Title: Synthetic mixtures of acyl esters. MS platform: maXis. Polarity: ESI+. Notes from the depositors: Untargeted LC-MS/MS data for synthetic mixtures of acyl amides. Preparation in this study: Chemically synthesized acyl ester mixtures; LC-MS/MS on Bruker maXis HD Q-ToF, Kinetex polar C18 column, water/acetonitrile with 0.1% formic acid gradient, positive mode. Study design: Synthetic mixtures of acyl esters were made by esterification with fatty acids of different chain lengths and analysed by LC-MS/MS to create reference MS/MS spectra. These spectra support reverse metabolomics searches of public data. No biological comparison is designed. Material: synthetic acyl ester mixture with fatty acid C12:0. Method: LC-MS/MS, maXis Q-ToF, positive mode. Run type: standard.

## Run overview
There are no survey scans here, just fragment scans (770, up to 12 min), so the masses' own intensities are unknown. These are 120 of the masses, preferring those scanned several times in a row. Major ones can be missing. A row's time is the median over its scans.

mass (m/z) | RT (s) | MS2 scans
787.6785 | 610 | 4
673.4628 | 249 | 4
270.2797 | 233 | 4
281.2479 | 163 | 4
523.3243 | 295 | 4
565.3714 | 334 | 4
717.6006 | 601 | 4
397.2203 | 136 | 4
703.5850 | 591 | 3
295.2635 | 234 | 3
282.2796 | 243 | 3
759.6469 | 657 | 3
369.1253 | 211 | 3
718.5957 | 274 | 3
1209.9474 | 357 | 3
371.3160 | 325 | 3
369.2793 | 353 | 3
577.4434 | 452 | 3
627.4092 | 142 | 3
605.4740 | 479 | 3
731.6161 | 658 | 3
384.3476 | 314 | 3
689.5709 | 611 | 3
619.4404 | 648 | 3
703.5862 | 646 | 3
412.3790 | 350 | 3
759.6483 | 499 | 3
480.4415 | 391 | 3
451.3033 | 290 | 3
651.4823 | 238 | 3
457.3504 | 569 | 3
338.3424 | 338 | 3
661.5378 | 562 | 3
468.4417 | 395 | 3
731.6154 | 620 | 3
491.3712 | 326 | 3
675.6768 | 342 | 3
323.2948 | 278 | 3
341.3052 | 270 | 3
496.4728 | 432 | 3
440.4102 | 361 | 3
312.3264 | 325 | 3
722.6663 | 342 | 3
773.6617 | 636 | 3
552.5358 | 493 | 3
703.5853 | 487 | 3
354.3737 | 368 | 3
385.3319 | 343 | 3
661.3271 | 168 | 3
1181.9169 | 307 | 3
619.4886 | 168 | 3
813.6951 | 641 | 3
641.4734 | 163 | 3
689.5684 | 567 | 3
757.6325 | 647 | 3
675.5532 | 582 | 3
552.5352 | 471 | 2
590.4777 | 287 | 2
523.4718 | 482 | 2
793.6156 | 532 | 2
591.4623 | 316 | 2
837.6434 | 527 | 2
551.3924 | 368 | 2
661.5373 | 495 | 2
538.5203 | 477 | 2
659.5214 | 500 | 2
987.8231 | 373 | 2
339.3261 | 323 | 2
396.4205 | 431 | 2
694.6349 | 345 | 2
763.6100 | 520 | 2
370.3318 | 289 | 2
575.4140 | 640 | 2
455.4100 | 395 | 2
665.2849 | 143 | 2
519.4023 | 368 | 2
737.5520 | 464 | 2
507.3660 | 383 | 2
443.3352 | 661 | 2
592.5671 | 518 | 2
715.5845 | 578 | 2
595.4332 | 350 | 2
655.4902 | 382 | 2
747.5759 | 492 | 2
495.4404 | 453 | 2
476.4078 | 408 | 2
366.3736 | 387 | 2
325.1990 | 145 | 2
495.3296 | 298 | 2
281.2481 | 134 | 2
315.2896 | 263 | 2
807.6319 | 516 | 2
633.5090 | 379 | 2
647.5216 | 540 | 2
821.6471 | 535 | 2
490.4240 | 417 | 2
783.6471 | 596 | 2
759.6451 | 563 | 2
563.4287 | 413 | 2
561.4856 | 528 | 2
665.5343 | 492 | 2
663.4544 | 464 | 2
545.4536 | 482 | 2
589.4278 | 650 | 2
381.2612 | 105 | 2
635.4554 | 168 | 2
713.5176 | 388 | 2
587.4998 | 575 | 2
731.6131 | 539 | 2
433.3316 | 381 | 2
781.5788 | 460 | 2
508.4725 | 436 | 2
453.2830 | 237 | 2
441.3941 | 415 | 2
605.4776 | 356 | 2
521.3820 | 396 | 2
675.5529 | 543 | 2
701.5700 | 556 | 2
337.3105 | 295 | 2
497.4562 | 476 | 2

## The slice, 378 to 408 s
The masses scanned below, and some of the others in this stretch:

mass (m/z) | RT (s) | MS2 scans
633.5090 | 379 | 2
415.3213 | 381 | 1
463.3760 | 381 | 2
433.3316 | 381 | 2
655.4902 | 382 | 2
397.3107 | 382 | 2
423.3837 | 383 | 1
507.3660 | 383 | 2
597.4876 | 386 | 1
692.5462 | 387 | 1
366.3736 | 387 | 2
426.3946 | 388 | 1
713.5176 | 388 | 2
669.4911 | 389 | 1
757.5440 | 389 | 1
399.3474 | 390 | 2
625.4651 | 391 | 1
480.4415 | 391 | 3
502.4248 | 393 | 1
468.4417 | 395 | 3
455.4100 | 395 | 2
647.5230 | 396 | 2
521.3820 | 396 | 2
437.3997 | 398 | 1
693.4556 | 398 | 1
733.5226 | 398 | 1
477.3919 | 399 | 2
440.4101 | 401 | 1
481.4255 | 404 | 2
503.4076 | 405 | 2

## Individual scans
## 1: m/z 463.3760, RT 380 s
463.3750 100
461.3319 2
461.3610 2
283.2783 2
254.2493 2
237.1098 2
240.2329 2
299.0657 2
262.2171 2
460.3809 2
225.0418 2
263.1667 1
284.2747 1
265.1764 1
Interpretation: Composition C27H52NaO4+; not identified further. This ion alone may not settle the call.

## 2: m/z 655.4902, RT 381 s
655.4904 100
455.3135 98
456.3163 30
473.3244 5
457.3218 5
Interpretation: Tentative composition C39H68NaO6+. This ion alone may not settle the call.
Peak formulas, by exact mass: 455.3135: C27H44NaO4+ | 473.3244: C27H46NaO5+ | 655.4904: C39H68NaO6+ precursor

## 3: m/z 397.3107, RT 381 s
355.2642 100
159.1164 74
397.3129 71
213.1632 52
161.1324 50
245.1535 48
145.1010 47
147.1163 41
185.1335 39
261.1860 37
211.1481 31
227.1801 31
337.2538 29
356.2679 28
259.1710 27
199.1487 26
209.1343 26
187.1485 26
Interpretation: Mass differences fit C3H6 to 355.2642. Candidate ion formulas, none certain: C27H41O2+, score 0.83. Assuming C27H41O2+: fragments: 355.2642 C24H35O2+, 337.2538 C24H33O+, 245.1535 C16H21O2+, 227.1801 C17H23+, 213.1632 C16H21+, 211.1481 C16H19+, 199.1487 C15H19+, 187.1485 C14H19+, 185.1335 C14H17+, 161.1324 C12H17+, 159.1164 C12H15+, 147.1163 C11H15+, 145.1010 C11H13+. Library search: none.

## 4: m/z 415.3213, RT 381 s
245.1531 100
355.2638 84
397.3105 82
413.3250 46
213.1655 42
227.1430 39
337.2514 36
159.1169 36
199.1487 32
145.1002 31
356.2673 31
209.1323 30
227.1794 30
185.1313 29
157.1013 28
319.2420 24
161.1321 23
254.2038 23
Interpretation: Composition C27H43O3+; not identified further. Likely class: Steroids and steroid derivatives.
Peak formulas, by exact mass: 157.1013: C12H13+ | 159.1169: C12H15+ | 161.1321: C12H17+ | 199.1487: C15H19+ | 209.1323: C16H17+ | 227.1430: C16H19O+ | 227.1794: C17H23+ | 245.1531: C16H21O2+ | 254.2038: C19H26+• | 319.2420: C24H31+ | 337.2514: C24H33O+ | 355.2638: C24H35O2+ (loss of C3H8O) | 397.3105: C27H41O2+ (loss of H2O)

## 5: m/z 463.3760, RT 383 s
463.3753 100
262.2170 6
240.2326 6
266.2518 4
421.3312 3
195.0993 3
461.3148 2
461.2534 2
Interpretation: Tentative composition C27H52NaO4+. This ion alone may not settle the call.

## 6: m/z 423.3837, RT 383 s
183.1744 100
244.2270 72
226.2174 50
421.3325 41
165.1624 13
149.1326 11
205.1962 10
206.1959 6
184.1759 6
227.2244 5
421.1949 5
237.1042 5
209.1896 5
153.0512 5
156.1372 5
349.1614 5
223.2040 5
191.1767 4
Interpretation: Tentative composition C27H51O3+. Some main peaks are unassigned, so the spectrum may be mixed.

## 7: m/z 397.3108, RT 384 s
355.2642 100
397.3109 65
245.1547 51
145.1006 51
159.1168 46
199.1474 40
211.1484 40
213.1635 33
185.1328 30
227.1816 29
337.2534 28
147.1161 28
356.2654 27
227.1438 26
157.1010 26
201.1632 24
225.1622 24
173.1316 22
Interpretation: Tentative composition C27H41O2+.
Peak formulas, by exact mass: 145.1006: C11H13+ | 147.1161: C11H15+ | 157.1010: C12H13+ | 159.1168: C12H15+ | 173.1316: C13H17+ | 185.1328: C14H17+ | 199.1474: C15H19+ | 201.1632: C15H21+ | 211.1484: C16H19+ | 213.1635: C16H21+ | 227.1438: C16H19O+ | 337.2534: C24H33O+ (loss of C3H8O) | 355.2642: C24H35O2+ (loss of C3H6) | 397.3109: C27H41O2+ precursor

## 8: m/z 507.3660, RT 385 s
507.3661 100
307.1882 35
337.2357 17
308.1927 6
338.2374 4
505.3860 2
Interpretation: Ion C28H52NaO6+, likely [M+Na]+ of C28H52O6; structure open.
Peak formulas, by exact mass: 307.1882: C16H28NaO4+ | 337.2357: C18H34NaO4+ | 507.3661: C28H52NaO6+ precursor

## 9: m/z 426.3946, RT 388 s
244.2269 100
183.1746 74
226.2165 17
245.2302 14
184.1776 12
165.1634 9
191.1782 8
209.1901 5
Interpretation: Ion C26H52NO3+, likely [M+H]+ of C26H51NO3; structure open.
Structure candidates for C26H51NO3 [M+H]+, most likely first: N-[(2S)-1-hydroxy-3-oxotetradecan-2-yl]dodecanamide, CCCCCCCCCCCC(=O)NC(CO)C(=O)CCCCCCCCCCC (30%) | dodecyl 2-(dodecanoylamino)acetate, CCCCCCCCCCCCOC(=O)CNC(=O)CCCCCCCCCCC (4%) | not listed (66%)
Peak formulas, by exact mass: 165.1634: C12H21+ | 183.1746: C12H23O+ | 209.1901: C14H25O+ | 226.2165: C14H28NO+ | 244.2269: C14H30NO2+

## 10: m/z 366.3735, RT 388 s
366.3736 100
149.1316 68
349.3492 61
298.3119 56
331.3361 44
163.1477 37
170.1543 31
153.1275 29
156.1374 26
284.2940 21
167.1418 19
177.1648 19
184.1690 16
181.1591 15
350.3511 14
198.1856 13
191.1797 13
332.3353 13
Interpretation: Ion C24H48NO+, likely [M+H]+ of C24H47NO; structure open. Likely class: Fatty Acyls.
Peak formulas, by exact mass: 149.1316: C11H17+ | 153.1275: C10H17O+ | 156.1374: C9H18NO+ | 163.1477: C12H19+ | 170.1543: C10H20NO+ | 181.1591: C12H21O+ | 184.1690: C11H22NO+ | 191.1797: C14H23+ | 198.1856: C12H24NO+ | 284.2940: C18H38NO+ (loss of C6H10) | 331.3361: C24H43+ (loss of H2O + NH3) | 366.3736: C24H48NO+ precursor

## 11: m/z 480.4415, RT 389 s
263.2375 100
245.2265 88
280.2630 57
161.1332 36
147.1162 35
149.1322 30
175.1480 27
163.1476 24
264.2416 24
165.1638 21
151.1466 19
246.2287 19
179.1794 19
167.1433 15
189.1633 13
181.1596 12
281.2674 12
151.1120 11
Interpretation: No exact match. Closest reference: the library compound, CCCCCCCCCCCC(=O)OC(CC=CCCCCCCCC(=O)O)CCCCCC ([M+H]+ 481.4251), shifted by -0.9840 (+HN -O). So [M+H]+ of C30H57NO3. Reads as O replaced by NH (such as acid to amide). The scaffold is a hypothesis.
Peak formulas, by exact mass: 147.1162: C11H15+ | 149.1322: C11H17+ | 151.1120: C10H15O+ | 161.1332: C12H17+ | 163.1476: C12H19+ | 165.1638: C12H21+ | 167.1433: C11H19O+ | 175.1480: C13H19+ | 179.1794: C13H23+ | 181.1596: C12H21O+ | 189.1633: C14H21+ | 245.2265: C18H29+ | 263.2375: C18H31O+ | 280.2630: C18H34NO+

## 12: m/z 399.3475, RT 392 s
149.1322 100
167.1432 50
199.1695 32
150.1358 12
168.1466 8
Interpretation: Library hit: CCCCCCCCCCCC(=O)OC(CCCCCCCCC)CC(=O)O; C24H46O4; [M+H]+. The spectrum does not place double bonds or branches.
Peak formulas, by exact mass: 149.1322: C11H17+ | 167.1432: C11H19O+ | 199.1695: C12H23O2+

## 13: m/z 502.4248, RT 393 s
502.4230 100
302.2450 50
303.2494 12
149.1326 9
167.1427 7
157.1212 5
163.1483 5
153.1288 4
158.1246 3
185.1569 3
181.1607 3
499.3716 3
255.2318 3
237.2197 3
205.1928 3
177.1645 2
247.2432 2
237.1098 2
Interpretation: Comes out with scan 11, and together they fit one molecule, C30H57NO3, as [M+H]+ there and [M+Na]+ here. So this ion is probably C30H57NNaO3+.
Peak formulas, by exact mass: 149.1326: C11H17+ | 163.1483: C12H19+ | 167.1427: C11H19O+ | 177.1645: C13H21+ | 237.2197: C14H30NaO+ | 255.2318: C16H31O2+ | 302.2450: C18H33NNaO+ | 502.4230: C30H57NNaO3+ precursor

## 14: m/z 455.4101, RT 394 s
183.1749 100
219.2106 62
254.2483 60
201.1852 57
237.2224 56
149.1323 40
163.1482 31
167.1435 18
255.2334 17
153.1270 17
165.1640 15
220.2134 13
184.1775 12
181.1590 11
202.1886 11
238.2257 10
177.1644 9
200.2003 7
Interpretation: Ion C28H55O4+, likely [M+H]+ of C28H54O4; structure open. Likely class: Fatty Acyls.
Structure candidates for C28H54O4 [M+H]+, most likely first: 3-dodecanoyloxyhexadecanoic acid, CCCCCCCCCCCCCC(CC(=O)O)OC(=O)CCCCCCCCCCC (21%) | 16-dodecanoyloxyhexadecanoic acid, CCCCCCCCCCCC(=O)OCCCCCCCCCCCCCCCC(=O)O (5%) | not listed (74%)
Peak formulas, by exact mass: 149.1323: C11H17+ | 153.1270: C10H17O+ | 163.1482: C12H19+ | 165.1640: C12H21+ | 167.1435: C11H19O+ | 177.1644: C13H21+ | 181.1590: C12H21O+ | 183.1749: C12H23O+ | 201.1852: C12H25O2+ | 219.2106: C16H27+

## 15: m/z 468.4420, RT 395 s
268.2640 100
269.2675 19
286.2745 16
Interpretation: Ion C29H58NO3+, likely [M+H]+ of C29H57NO3; structure open. Likely class: Fatty Acyls.
Peak formulas, by exact mass: 268.2640: C17H34NO+ | 286.2745: C17H36NO2+

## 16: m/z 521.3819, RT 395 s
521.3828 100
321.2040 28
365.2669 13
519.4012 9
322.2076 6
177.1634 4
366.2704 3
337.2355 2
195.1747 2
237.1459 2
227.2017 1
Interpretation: Ion C29H54NaO6+, likely [M+Na]+ of C29H54O6; structure open.
Peak formulas, by exact mass: 177.1634: C13H21+ | 195.1747: C13H23O+ | 237.1459: C12H22NaO3+ | 321.2040: C17H30NaO4+ | 337.2355: C18H34NaO4+ | 365.2669: C20H38NaO4+ | 521.3828: C29H54NaO6+ precursor

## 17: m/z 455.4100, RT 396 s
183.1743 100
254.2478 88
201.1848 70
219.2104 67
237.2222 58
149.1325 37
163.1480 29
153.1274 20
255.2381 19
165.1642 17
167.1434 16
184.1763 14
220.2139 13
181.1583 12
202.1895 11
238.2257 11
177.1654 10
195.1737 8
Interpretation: Ion C28H55O4+, likely [M+H]+ of C28H54O4; structure open. Likely class: Fatty Acyls.
Structure candidates for C28H54O4 [M+H]+, most likely first: 3-dodecanoyloxyhexadecanoic acid, CCCCCCCCCCCCCC(CC(=O)O)OC(=O)CCCCCCCCCCC (21%) | 16-dodecanoyloxyhexadecanoic acid, CCCCCCCCCCCC(=O)OCCCCCCCCCCCCCCCC(=O)O (5%) | not listed (74%)
Peak formulas, by exact mass: 149.1325: C11H17+ | 153.1274: C10H17O+ | 163.1480: C12H19+ | 165.1642: C12H21+ | 167.1434: C11H19O+ | 181.1583: C12H21O+ | 183.1743: C12H23O+ | 195.1737: C13H23O+ | 201.1848: C12H25O2+ | 219.2104: C16H27+ | 237.2222: C16H29O+

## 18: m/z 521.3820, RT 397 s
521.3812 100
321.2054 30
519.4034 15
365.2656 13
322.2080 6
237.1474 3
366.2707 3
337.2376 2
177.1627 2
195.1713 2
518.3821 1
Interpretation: Tentative composition C29H54NaO6+. A better scan would help confirm this.

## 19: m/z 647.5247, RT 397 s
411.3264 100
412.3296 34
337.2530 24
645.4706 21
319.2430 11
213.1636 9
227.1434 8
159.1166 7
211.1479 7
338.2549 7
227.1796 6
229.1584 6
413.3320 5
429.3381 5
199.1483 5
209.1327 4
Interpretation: Tentative composition C40H71O6+. A better scan would help confirm this. Some main peaks are unassigned, so the spectrum may be mixed.

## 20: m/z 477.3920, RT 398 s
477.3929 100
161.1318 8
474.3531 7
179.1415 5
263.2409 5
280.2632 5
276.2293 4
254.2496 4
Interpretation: Comes out with scan 14, and together they fit one molecule, C28H54O4, as [M+H]+ there and [M+Na]+ here. So this ion is probably C28H54NaO4+.

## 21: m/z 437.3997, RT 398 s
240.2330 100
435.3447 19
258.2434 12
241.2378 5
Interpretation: Tentative composition C28H53O3+. This ion alone may not settle the call. Some main peaks are unassigned, so the spectrum may be mixed.

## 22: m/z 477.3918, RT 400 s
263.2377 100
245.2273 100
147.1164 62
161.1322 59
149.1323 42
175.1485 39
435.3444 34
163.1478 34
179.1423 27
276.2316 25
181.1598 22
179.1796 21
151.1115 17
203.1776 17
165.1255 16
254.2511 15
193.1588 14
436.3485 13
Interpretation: Elutes with scan 14, and together they fit one molecule, C28H54O4, as [M+H]+ there and [M+Na]+ here. That would make the ion C28H54NaO4+.
Peak formulas, by exact mass: 147.1164: C11H15+ | 149.1323: C11H17+ | 151.1115: C10H15O+ | 161.1322: C12H17+ | 163.1478: C12H19+ | 165.1255: C9H18NaO+ | 175.1485: C13H19+ | 179.1423: C12H19O+ | 179.1796: C13H23+ | 193.1588: C13H21O+ | 245.2273: C18H29+ | 263.2377: C18H31O+ | 435.3444: C25H48NaO4+ (loss of C3H6)

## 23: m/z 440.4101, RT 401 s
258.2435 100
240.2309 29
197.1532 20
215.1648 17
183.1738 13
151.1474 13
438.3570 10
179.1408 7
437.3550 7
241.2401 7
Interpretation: Composition C27H54NO3+; not identified further.
Peak formulas, by exact mass: 151.1474: C11H19+ | 183.1738: C12H23O+ | 197.1532: C12H21O2+ | 215.1648: C12H23O3+ | 258.2435: C15H32NO2+

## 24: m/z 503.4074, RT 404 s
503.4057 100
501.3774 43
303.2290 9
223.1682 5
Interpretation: Composition C30H56NaO4+; not identified further. This ion alone may not settle the call.

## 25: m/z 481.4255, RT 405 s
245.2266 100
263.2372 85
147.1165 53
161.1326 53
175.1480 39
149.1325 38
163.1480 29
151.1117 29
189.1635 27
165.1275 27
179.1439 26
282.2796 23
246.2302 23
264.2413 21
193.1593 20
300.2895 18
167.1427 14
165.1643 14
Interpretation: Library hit: CCCCCCCCCCCC(=O)OC(CC=CCCCCCCCC(=O)O)CCCCCC; C30H56O4; [M+H]+. Chain isomers are possible.
Peak formulas, by exact mass: 147.1165: C11H15+ | 149.1325: C11H17+ | 151.1117: C10H15O+ | 161.1326: C12H17+ | 163.1480: C12H19+ | 165.1275: C11H17O+ | 165.1643: C12H21+ | 167.1427: C11H19O+ | 175.1480: C13H19+ | 179.1439: C12H19O+ | 189.1635: C14H21+ | 193.1593: C13H21O+ | 245.2266: C18H29+ | 263.2372: C18H31O+

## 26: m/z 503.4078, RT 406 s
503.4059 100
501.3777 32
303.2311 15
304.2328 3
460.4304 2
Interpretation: Appears at about the same time as scan 25, and together they fit one molecule, C30H56O4, as [M+H]+ there and [M+Na]+ here. That would make the ion C30H56NaO4+.

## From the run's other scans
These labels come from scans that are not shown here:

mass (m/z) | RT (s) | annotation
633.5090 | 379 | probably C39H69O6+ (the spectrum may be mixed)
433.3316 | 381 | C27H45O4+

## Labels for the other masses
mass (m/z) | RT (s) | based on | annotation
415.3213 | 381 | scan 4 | C27H43O3+
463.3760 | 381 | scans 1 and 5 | probably C27H52NaO4+
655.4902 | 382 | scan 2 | tentatively C39H68NaO6+
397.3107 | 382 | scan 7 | tentatively C27H41O2+
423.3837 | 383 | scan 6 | tentatively C27H51O3+ (the spectrum may be mixed)
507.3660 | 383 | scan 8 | probably C28H52O6 [M+Na]+
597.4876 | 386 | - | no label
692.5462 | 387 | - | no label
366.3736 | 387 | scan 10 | probably C24H47NO [M+H]+
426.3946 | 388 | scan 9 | probably C26H51NO3 [M+H]+
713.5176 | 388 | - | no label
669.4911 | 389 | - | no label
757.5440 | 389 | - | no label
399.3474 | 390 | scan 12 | putatively CCCCCCCCCCCC(=O)OC(CCCCCCCCC)CC(=O)O or an isomer, C24H46O4 [M+H]+
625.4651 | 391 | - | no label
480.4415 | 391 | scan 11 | probably C30H57NO3 [M+H]+
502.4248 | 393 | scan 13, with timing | probably [M+Na]+ of the molecule that gives 480.4415 (C30H57NO3)
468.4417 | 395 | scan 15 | probably C29H57NO3 [M+H]+
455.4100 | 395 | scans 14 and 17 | probably C28H54O4 [M+H]+
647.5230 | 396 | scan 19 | tentatively C40H71O6+ (the spectrum may be mixed)
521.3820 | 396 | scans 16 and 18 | probably C29H54O6 [M+Na]+
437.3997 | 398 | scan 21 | tentatively C28H53O3+ (the spectrum may be mixed)
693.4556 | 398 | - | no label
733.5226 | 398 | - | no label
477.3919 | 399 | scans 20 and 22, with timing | probably [M+Na]+ of the molecule that gives 455.4100 (C28H54O4)
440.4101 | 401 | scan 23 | C27H54NO3+
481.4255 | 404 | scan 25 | putatively CCCCCCCCCCCC(=O)OC(CC=CCCCCCCCC(=O)O)CCCCCC or an isomer, C30H56O4 [M+H]+
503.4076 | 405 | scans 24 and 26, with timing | probably [M+Na]+ of the molecule that gives 481.4255 (putatively CCCCCCCCCCCC(=O)OC(CC=CCCCCCCCC(=O)O)CCCCCC or an isomer)

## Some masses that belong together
- At 391 s, 2 masses probably come from one molecule, C30H57NO3: 480.4415 [M+H]+ and 502.4248 [M+Na]+.
- At 395 s, 2 masses probably come from one molecule, C28H54O4: 455.4100 [M+H]+ and 477.3919 [M+Na]+.
- At 404 s, 2 masses probably come from one molecule, putatively CCCCCCCCCCCC(=O)OC(CC=CCCCCCCCC(=O)O)CCCCCC or an isomer (C30H56O4): 481.4255 [M+H]+ and 503.4076 [M+Na]+.